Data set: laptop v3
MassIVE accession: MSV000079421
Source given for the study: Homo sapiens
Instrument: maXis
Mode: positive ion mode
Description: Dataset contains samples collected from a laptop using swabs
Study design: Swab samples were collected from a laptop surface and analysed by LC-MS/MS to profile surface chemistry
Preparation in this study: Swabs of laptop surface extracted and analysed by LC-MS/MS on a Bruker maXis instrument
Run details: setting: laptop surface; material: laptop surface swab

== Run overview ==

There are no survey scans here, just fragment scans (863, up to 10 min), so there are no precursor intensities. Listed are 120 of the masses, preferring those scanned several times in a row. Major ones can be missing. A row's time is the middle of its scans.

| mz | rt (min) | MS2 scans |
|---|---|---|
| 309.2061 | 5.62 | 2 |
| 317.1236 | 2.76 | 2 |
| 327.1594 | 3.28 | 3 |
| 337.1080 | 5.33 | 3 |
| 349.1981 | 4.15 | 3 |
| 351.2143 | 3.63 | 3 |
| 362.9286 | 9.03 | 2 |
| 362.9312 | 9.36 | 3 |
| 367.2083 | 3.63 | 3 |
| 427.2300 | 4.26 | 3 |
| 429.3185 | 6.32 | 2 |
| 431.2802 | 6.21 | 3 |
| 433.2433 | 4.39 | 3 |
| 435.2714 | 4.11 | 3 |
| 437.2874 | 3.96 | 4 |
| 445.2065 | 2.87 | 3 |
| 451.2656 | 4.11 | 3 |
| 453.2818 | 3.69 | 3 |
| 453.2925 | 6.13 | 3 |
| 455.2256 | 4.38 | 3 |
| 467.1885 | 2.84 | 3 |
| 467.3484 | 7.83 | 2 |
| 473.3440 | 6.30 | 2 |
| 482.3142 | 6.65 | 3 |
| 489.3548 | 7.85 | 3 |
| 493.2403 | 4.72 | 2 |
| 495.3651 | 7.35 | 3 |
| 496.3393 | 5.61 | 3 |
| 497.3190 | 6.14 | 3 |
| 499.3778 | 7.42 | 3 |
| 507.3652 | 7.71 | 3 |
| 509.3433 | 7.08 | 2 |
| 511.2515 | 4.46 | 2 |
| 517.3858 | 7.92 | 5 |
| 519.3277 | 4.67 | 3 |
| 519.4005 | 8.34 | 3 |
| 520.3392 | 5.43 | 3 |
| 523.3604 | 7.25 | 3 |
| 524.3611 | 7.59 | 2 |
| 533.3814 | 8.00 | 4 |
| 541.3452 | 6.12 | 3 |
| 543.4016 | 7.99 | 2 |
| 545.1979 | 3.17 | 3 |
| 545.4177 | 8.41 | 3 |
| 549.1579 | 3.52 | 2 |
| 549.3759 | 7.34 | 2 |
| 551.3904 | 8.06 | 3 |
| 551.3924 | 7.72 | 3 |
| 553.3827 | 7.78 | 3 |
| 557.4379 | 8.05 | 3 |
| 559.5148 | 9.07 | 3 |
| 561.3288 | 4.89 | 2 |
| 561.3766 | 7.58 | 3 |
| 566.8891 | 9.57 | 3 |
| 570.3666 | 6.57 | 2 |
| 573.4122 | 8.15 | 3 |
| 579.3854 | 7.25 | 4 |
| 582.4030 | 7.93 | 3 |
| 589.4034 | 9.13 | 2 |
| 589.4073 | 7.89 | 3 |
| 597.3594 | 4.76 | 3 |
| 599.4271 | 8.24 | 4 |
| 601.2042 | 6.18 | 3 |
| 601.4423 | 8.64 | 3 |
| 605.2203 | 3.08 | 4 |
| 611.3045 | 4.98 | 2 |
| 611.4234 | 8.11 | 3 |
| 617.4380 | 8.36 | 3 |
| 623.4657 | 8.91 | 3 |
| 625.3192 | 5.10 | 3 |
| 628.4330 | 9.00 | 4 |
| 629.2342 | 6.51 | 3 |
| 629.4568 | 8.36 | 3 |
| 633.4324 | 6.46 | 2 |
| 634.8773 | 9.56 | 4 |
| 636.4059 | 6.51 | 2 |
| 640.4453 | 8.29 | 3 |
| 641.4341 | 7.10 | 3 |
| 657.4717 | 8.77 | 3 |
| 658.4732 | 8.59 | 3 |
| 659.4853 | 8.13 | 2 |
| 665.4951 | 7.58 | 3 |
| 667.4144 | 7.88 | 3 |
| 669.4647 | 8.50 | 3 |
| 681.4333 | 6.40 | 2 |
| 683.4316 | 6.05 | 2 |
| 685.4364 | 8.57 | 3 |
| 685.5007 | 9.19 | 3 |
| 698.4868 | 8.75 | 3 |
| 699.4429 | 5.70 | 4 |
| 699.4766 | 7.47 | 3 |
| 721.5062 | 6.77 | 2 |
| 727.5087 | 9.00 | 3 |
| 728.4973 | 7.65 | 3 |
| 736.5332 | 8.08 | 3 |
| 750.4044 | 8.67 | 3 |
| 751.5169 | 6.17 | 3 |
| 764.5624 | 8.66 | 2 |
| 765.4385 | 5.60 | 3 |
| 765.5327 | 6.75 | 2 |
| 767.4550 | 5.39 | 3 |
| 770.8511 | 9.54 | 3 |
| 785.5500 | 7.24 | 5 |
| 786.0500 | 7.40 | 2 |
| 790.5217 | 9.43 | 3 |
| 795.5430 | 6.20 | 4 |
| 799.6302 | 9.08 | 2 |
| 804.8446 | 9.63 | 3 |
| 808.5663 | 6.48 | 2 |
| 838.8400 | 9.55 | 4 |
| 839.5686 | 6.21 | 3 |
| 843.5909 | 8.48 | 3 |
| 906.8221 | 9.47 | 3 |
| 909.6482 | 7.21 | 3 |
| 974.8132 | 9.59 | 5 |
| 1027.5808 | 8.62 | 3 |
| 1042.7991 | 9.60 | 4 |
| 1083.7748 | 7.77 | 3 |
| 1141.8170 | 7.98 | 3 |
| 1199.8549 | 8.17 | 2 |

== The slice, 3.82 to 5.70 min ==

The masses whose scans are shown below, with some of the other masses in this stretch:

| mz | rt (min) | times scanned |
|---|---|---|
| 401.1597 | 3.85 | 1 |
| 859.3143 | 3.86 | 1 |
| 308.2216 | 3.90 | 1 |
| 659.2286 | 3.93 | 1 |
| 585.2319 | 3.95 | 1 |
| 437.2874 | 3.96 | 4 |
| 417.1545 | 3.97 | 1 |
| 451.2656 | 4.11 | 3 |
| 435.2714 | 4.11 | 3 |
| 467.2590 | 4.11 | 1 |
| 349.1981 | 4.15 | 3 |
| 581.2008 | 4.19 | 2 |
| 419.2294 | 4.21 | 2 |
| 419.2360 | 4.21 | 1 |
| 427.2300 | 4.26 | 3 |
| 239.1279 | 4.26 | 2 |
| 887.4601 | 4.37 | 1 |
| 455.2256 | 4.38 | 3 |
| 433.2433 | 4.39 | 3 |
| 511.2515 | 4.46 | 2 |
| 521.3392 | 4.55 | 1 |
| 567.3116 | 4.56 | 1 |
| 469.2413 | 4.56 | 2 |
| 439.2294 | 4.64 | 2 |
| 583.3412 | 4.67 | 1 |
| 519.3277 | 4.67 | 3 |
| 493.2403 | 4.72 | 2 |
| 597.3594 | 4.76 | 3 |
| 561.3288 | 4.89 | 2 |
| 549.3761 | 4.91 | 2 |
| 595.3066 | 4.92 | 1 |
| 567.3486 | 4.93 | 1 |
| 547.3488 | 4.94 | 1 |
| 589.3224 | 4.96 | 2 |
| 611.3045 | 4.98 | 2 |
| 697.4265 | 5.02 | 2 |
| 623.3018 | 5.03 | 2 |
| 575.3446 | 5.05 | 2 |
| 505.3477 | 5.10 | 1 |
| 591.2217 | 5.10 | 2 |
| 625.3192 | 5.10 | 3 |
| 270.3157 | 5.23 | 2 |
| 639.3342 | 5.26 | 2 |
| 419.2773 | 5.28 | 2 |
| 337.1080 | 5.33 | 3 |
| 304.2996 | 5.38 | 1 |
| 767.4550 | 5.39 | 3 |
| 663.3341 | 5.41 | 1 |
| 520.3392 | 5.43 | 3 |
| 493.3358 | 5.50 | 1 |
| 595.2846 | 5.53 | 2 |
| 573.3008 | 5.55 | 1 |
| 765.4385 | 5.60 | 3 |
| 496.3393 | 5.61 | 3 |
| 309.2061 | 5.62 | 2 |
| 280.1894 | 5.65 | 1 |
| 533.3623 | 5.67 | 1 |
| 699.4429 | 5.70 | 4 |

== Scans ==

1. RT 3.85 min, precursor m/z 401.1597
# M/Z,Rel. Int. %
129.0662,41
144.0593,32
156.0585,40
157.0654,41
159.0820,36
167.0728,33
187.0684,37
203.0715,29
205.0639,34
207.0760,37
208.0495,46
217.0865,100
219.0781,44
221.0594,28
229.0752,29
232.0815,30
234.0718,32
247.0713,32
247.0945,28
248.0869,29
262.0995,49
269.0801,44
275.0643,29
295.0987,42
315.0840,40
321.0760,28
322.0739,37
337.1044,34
Best ion formula, uncertain: C22H25O7+. A better scan would help confirm this.

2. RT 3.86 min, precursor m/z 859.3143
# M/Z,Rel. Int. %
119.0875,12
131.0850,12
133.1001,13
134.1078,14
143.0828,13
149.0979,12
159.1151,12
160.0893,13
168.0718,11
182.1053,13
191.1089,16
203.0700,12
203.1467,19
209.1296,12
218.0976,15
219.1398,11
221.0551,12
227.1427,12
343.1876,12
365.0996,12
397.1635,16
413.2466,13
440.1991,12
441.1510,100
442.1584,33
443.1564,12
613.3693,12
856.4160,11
The ion is C44H52NaO16+. This ion alone may not settle the call.
Peak formulas, by exact mass: 343.1876 = C19H28NaO4+; 227.1427 = C16H19O+; 203.0700 = C12H11O3+; 133.1001 = C10H13+; 131.0850 = C10H11+

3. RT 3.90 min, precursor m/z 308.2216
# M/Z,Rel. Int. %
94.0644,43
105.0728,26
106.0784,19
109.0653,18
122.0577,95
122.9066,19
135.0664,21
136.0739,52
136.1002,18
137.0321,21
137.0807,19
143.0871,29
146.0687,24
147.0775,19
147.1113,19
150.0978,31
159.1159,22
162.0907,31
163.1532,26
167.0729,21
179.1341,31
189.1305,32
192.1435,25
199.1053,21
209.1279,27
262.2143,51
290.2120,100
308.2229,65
Likely formula C18H29NO3 ([M+H]+, ion C18H30NO3+). Some main peaks are unassigned, so the spectrum may be mixed.

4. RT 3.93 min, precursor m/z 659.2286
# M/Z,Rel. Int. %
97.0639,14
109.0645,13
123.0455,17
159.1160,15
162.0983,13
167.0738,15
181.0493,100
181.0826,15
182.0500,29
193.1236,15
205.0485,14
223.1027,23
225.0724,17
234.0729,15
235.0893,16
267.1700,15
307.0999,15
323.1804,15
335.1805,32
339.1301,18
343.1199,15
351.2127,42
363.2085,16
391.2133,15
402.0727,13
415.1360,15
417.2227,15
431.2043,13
Fragments with one fitting formula: 159.1160 C12H15+.

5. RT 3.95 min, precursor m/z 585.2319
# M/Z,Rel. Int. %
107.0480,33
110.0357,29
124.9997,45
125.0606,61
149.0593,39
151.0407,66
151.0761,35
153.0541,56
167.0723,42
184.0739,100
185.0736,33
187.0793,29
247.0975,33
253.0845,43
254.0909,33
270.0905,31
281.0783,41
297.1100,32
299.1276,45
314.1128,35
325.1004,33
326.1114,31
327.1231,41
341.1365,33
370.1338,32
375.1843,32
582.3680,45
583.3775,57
Fragments with one fitting formula: 151.0761 C9H11O2+, 125.0606 C7H9O2+.

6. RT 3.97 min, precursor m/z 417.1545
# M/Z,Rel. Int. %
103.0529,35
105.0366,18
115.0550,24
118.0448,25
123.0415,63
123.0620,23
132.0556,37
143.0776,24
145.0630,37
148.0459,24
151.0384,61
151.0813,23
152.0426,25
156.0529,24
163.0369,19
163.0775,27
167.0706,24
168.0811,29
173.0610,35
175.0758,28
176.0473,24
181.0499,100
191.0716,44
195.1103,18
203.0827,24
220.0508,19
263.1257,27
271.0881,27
Best ion formula, uncertain: C22H25O8+. A better scan would help confirm this. Some main peaks are unassigned, so the spectrum may be mixed.

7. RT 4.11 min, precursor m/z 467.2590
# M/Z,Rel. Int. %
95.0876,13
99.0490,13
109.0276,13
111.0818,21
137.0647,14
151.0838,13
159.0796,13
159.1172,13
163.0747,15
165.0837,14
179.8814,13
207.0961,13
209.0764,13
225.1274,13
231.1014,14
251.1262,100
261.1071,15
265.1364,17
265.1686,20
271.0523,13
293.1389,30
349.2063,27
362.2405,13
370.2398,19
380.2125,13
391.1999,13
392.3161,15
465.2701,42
Fragments with one fitting formula: 159.1172 C12H15+.

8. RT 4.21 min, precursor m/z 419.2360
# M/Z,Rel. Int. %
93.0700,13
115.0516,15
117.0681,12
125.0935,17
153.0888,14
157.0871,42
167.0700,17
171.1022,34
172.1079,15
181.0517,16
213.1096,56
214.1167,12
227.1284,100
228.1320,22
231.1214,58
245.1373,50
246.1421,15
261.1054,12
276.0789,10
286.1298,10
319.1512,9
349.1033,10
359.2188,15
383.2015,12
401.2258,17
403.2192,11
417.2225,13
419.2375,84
Mass differences fit H2O to 401.2258. Fragments with one fitting formula: 171.1022 C9H15O3+, 93.0700 C7H9+.

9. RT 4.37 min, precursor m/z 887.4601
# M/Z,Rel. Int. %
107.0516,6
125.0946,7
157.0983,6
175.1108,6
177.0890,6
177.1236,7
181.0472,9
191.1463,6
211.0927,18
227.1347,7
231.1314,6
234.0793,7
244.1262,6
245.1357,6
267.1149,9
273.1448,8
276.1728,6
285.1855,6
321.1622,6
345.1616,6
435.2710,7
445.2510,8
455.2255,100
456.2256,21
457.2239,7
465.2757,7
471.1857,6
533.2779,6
Best ion formula, uncertain: C42H72NaO18+.
Peak formulas, by exact mass: 533.2779 = C22H45O14+; 457.2239 = C26H33O7+; 285.1855 = C19H25O2+; 273.1448 = C15H22NaO3+; 245.1357 = C10H22NaO5+; 211.0927 = C9H16NaO4+; 181.0472 = C7H10NaO4+; 177.0890 = C9H14NaO2+; 175.1108 = C12H15O+; 125.0946 = C6H14NaO+

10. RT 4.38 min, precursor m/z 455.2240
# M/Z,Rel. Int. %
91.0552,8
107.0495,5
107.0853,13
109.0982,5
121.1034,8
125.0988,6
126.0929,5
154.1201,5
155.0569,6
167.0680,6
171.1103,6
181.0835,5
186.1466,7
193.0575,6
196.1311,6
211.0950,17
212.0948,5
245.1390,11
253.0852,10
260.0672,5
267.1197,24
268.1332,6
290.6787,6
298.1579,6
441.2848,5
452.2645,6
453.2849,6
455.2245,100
Best ion formula, uncertain: C21H36NaO9+. A better scan would help confirm this.

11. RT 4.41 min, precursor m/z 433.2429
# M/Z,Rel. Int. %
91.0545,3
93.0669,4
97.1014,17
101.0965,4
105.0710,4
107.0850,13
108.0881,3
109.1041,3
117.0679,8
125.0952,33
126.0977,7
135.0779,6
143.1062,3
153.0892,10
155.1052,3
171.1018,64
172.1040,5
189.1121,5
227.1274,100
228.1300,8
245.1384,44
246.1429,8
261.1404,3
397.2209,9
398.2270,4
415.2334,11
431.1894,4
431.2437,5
Best ion formula, uncertain: C21H37O9+.
Peak formulas, by exact mass: 415.2334 = C21H35O8+ (H2O lost); 397.2209 = C21H33O7+ (2 H2O lost); 245.1384 = C12H21O5+; 227.1274 = C12H19O4+; 189.1121 = C9H17O4+; 171.1018 = C9H15O3+; 125.0952 = C8H13O+; 107.0850 = C8H11+; 97.1014 = C7H13+

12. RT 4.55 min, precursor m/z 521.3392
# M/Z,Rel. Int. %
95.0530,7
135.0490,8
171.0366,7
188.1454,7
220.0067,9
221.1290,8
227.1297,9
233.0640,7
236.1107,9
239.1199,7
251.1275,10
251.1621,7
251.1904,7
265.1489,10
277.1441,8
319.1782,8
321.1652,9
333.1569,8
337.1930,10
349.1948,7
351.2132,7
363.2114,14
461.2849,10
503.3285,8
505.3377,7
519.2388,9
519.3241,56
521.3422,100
Mass differences fit H2O to 503.3285.

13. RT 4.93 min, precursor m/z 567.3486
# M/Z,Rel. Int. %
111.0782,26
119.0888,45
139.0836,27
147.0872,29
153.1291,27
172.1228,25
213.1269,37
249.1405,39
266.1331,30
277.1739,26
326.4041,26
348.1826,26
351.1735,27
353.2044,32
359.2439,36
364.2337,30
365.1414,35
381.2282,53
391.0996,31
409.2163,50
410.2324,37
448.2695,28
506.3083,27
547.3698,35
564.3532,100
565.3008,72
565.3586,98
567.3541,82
No confident match or formula.

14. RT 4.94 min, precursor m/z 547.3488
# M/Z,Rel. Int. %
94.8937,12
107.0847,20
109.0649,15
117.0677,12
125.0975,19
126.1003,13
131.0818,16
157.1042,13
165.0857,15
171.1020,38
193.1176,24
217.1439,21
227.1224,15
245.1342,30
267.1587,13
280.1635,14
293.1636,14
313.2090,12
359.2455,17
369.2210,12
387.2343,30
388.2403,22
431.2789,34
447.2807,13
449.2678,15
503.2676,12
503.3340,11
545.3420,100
Fragments with one fitting formula: 171.1020 C9H15O3+, 107.0847 C8H11+.

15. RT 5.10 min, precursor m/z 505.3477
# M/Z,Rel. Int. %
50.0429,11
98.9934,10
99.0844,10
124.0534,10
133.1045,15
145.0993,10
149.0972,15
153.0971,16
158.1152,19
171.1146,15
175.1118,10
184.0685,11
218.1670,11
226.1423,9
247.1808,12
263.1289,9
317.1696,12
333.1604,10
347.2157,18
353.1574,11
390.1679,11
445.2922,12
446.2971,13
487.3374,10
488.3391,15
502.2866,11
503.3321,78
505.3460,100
Mass differences fit H2O to 487.3374.

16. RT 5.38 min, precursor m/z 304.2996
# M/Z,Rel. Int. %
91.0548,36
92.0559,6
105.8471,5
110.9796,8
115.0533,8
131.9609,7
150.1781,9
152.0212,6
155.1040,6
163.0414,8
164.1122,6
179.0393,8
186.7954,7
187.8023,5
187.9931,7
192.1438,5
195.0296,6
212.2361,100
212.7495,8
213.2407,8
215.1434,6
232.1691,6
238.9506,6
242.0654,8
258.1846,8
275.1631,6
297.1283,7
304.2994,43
The ion is C21H38N+. Likely class: Benzene and substituted derivatives.
Peak formulas, by exact mass: 304.2994 = C21H38N+ precursor; 212.2361 = C14H30N+ (C7H8 lost); 91.0548 = C7H7+

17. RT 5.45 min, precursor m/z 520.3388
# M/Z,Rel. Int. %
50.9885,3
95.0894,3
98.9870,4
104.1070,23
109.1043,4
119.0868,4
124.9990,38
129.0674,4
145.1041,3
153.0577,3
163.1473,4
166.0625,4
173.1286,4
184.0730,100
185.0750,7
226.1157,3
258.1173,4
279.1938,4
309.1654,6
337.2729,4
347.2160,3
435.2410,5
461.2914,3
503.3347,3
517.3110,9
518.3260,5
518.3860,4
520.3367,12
lysophosphatidylcholine; LPC 18:2; C26H50NO7P; [M+H]+.
Peak formulas, by exact mass: 520.3367 = C26H51NO7P+ precursor; 184.0730 = C5H15NO4P+; 163.1473 = C12H19+; 124.9990 = C2H6O4P+; 104.1070 = C5H14NO+

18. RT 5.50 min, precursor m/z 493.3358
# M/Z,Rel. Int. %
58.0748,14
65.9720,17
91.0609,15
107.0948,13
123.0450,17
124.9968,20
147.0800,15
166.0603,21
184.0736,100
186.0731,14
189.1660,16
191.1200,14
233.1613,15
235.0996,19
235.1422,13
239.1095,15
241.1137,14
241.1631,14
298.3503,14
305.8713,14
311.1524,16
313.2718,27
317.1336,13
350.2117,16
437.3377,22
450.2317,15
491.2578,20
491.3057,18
Mass differences fit C6H12O6 to 313.2718. Fragments with one fitting formula: 123.0450 C7H7O2+.

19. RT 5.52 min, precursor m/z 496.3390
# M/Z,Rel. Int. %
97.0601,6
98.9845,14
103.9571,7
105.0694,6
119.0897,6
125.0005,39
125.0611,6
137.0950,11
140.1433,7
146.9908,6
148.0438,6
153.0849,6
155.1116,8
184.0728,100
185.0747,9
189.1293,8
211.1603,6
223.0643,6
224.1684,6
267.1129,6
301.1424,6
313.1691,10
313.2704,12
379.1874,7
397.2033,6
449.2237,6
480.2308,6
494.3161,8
The ion is C24H51NO7P+. Likely class: Glycerophospholipids.
Peak formulas, by exact mass: 301.1424 = C11H26O7P+; 267.1129 = C14H20O3P+; 184.0728 = C5H15NO4P+; 140.1433 = C9H18N+; 137.0950 = C9H13O+; 125.0005 = C2H6O4P+; 105.0694 = C8H9+; 98.9845 = H4O4P+

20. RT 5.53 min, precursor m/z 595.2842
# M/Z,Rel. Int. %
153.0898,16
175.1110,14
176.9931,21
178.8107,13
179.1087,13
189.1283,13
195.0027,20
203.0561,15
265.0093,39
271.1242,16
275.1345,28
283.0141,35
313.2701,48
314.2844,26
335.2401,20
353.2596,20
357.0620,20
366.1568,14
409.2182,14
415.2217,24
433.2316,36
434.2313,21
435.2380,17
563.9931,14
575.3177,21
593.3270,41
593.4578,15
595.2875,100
Best ion formula, uncertain: C25H49NaO12P+.

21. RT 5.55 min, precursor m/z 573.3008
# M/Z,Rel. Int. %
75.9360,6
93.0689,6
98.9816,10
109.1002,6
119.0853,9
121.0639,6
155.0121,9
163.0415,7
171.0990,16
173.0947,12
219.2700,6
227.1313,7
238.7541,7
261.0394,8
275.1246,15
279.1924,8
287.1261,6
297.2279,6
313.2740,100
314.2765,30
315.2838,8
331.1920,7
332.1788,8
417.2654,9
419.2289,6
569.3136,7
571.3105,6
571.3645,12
Probably LPI 16:0, C25H49O12P, as [M+H]+. A better scan would help confirm this.
Peak formulas, by exact mass: 419.2289 = C20H35O9+; 313.2740 = C19H37O3+; 275.1246 = C9H24O7P+; 261.0394 = C13H9O6+; 121.0639 = C8H9O+; 119.0853 = C9H11+; 109.1002 = C8H13+; 93.0689 = C7H9+

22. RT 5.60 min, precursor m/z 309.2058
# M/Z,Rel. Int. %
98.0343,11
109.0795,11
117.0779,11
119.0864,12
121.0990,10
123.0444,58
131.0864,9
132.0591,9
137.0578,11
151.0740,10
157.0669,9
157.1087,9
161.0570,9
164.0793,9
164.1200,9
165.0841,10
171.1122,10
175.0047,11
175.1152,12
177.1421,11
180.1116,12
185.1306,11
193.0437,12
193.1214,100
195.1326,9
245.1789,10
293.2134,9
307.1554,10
The ion is C18H29O4+.
Ranked candidates for C18H28O4 [M+H]+: CCC(C)(C)C(=O)OC12CC3CC(C)(CC(C)(C1)OC3=O)C2, p=0.19; CCC(C)(C)C(=O)OC12CC3(C)CC(CC(C)(C3)C1)OC2=O, p=0.08; CCC(C)(C)C(=O)OC12CC3(C)CC(CC(C)(C3)C1)C(=O)O2, p=0.05; CCC(C)(C)C(=O)OC12CC3CC(C)(C1)CC(C)(C2)C(=O)O3, p=0.05; none of these, p=0.63
Peak formulas, by exact mass: 193.1214 = C12H17O2+; 131.0864 = C10H11+; 123.0444 = C7H7O2+; 119.0864 = C9H11+

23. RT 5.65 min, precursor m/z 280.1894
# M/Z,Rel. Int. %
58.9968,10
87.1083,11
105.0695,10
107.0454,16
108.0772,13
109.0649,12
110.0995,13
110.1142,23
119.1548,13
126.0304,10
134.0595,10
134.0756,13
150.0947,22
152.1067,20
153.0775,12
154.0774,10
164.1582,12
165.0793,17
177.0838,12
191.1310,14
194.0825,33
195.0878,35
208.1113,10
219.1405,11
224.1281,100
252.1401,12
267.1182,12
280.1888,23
Best ion formula, uncertain: C16H26NO3+.

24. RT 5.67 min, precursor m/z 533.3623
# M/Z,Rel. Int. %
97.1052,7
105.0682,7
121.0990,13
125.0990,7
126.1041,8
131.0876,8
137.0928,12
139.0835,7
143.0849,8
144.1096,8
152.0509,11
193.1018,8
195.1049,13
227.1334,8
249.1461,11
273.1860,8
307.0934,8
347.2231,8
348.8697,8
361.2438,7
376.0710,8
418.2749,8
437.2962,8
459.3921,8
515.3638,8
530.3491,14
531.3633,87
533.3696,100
Fragments with one fitting formula: 143.0849 C11H11+.

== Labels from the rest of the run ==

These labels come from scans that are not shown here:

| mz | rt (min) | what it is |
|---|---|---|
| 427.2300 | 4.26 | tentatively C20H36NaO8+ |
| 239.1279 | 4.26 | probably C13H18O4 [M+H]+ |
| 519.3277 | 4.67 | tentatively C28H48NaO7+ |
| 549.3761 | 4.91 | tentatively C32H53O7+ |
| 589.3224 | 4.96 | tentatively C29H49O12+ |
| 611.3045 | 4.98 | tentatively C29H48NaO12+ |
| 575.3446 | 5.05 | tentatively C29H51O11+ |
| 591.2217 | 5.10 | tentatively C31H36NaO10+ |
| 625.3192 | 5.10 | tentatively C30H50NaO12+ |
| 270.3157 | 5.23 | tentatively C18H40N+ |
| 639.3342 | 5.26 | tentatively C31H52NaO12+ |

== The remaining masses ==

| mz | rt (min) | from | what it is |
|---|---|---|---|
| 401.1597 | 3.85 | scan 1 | tentatively C22H25O7+ |
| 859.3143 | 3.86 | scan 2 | probably C44H52NaO16+ |
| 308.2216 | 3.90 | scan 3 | probably C18H29NO3 [M+H]+ (the spectrum may be mixed) |
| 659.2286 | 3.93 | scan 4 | unknown |
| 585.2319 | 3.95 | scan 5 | unknown |
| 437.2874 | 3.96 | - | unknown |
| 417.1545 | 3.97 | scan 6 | tentatively C22H25O8+ (the spectrum may be mixed) |
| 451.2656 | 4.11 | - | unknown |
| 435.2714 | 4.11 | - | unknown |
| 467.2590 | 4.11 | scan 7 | unknown |
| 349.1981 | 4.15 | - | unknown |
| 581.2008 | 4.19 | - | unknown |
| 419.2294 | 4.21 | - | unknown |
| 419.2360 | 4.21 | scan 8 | unknown |
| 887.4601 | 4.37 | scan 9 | tentatively C42H72NaO18+ |
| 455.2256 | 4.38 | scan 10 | tentatively C21H36NaO9+ |
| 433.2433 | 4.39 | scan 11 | tentatively C21H37O9+ |
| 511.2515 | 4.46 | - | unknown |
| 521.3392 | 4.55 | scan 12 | unknown |
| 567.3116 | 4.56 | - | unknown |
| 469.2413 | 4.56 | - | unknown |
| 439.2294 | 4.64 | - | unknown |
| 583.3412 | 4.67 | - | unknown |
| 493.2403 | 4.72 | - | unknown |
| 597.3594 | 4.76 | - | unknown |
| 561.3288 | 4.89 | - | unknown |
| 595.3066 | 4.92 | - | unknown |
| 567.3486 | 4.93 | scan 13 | unknown |
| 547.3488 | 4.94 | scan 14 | unknown |
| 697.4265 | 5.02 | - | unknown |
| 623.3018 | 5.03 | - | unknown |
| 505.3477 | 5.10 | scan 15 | unknown |
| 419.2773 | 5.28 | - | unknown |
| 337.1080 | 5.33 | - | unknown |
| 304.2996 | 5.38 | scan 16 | C21H38N+ |
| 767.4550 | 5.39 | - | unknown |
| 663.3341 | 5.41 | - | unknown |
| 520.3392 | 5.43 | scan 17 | LPC 18:2, C26H50NO7P [M+H]+ |
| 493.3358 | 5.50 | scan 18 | unknown |
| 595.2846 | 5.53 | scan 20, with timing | probably [M+Na]+ of the molecule that gives 573.3008 (likely LPI 16:0) |
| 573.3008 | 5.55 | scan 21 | likely LPI 16:0, C25H49O12P [M+H]+ |
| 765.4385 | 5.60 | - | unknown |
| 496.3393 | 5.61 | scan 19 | C24H51NO7P+ |
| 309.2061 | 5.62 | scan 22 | C18H29O4+ |
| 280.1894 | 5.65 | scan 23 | tentatively C16H26NO3+ |
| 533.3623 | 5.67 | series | likely a PEG-type polymer or detergent, one of a series 44.026 Da apart in neutral mass |
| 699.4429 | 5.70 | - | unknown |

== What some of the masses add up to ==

- At 5.55 min, 2 masses probably come from one molecule, likely LPI 16:0 (C25H49O12P): 573.3008 [M+H]+ and 595.2846 [M+Na]+.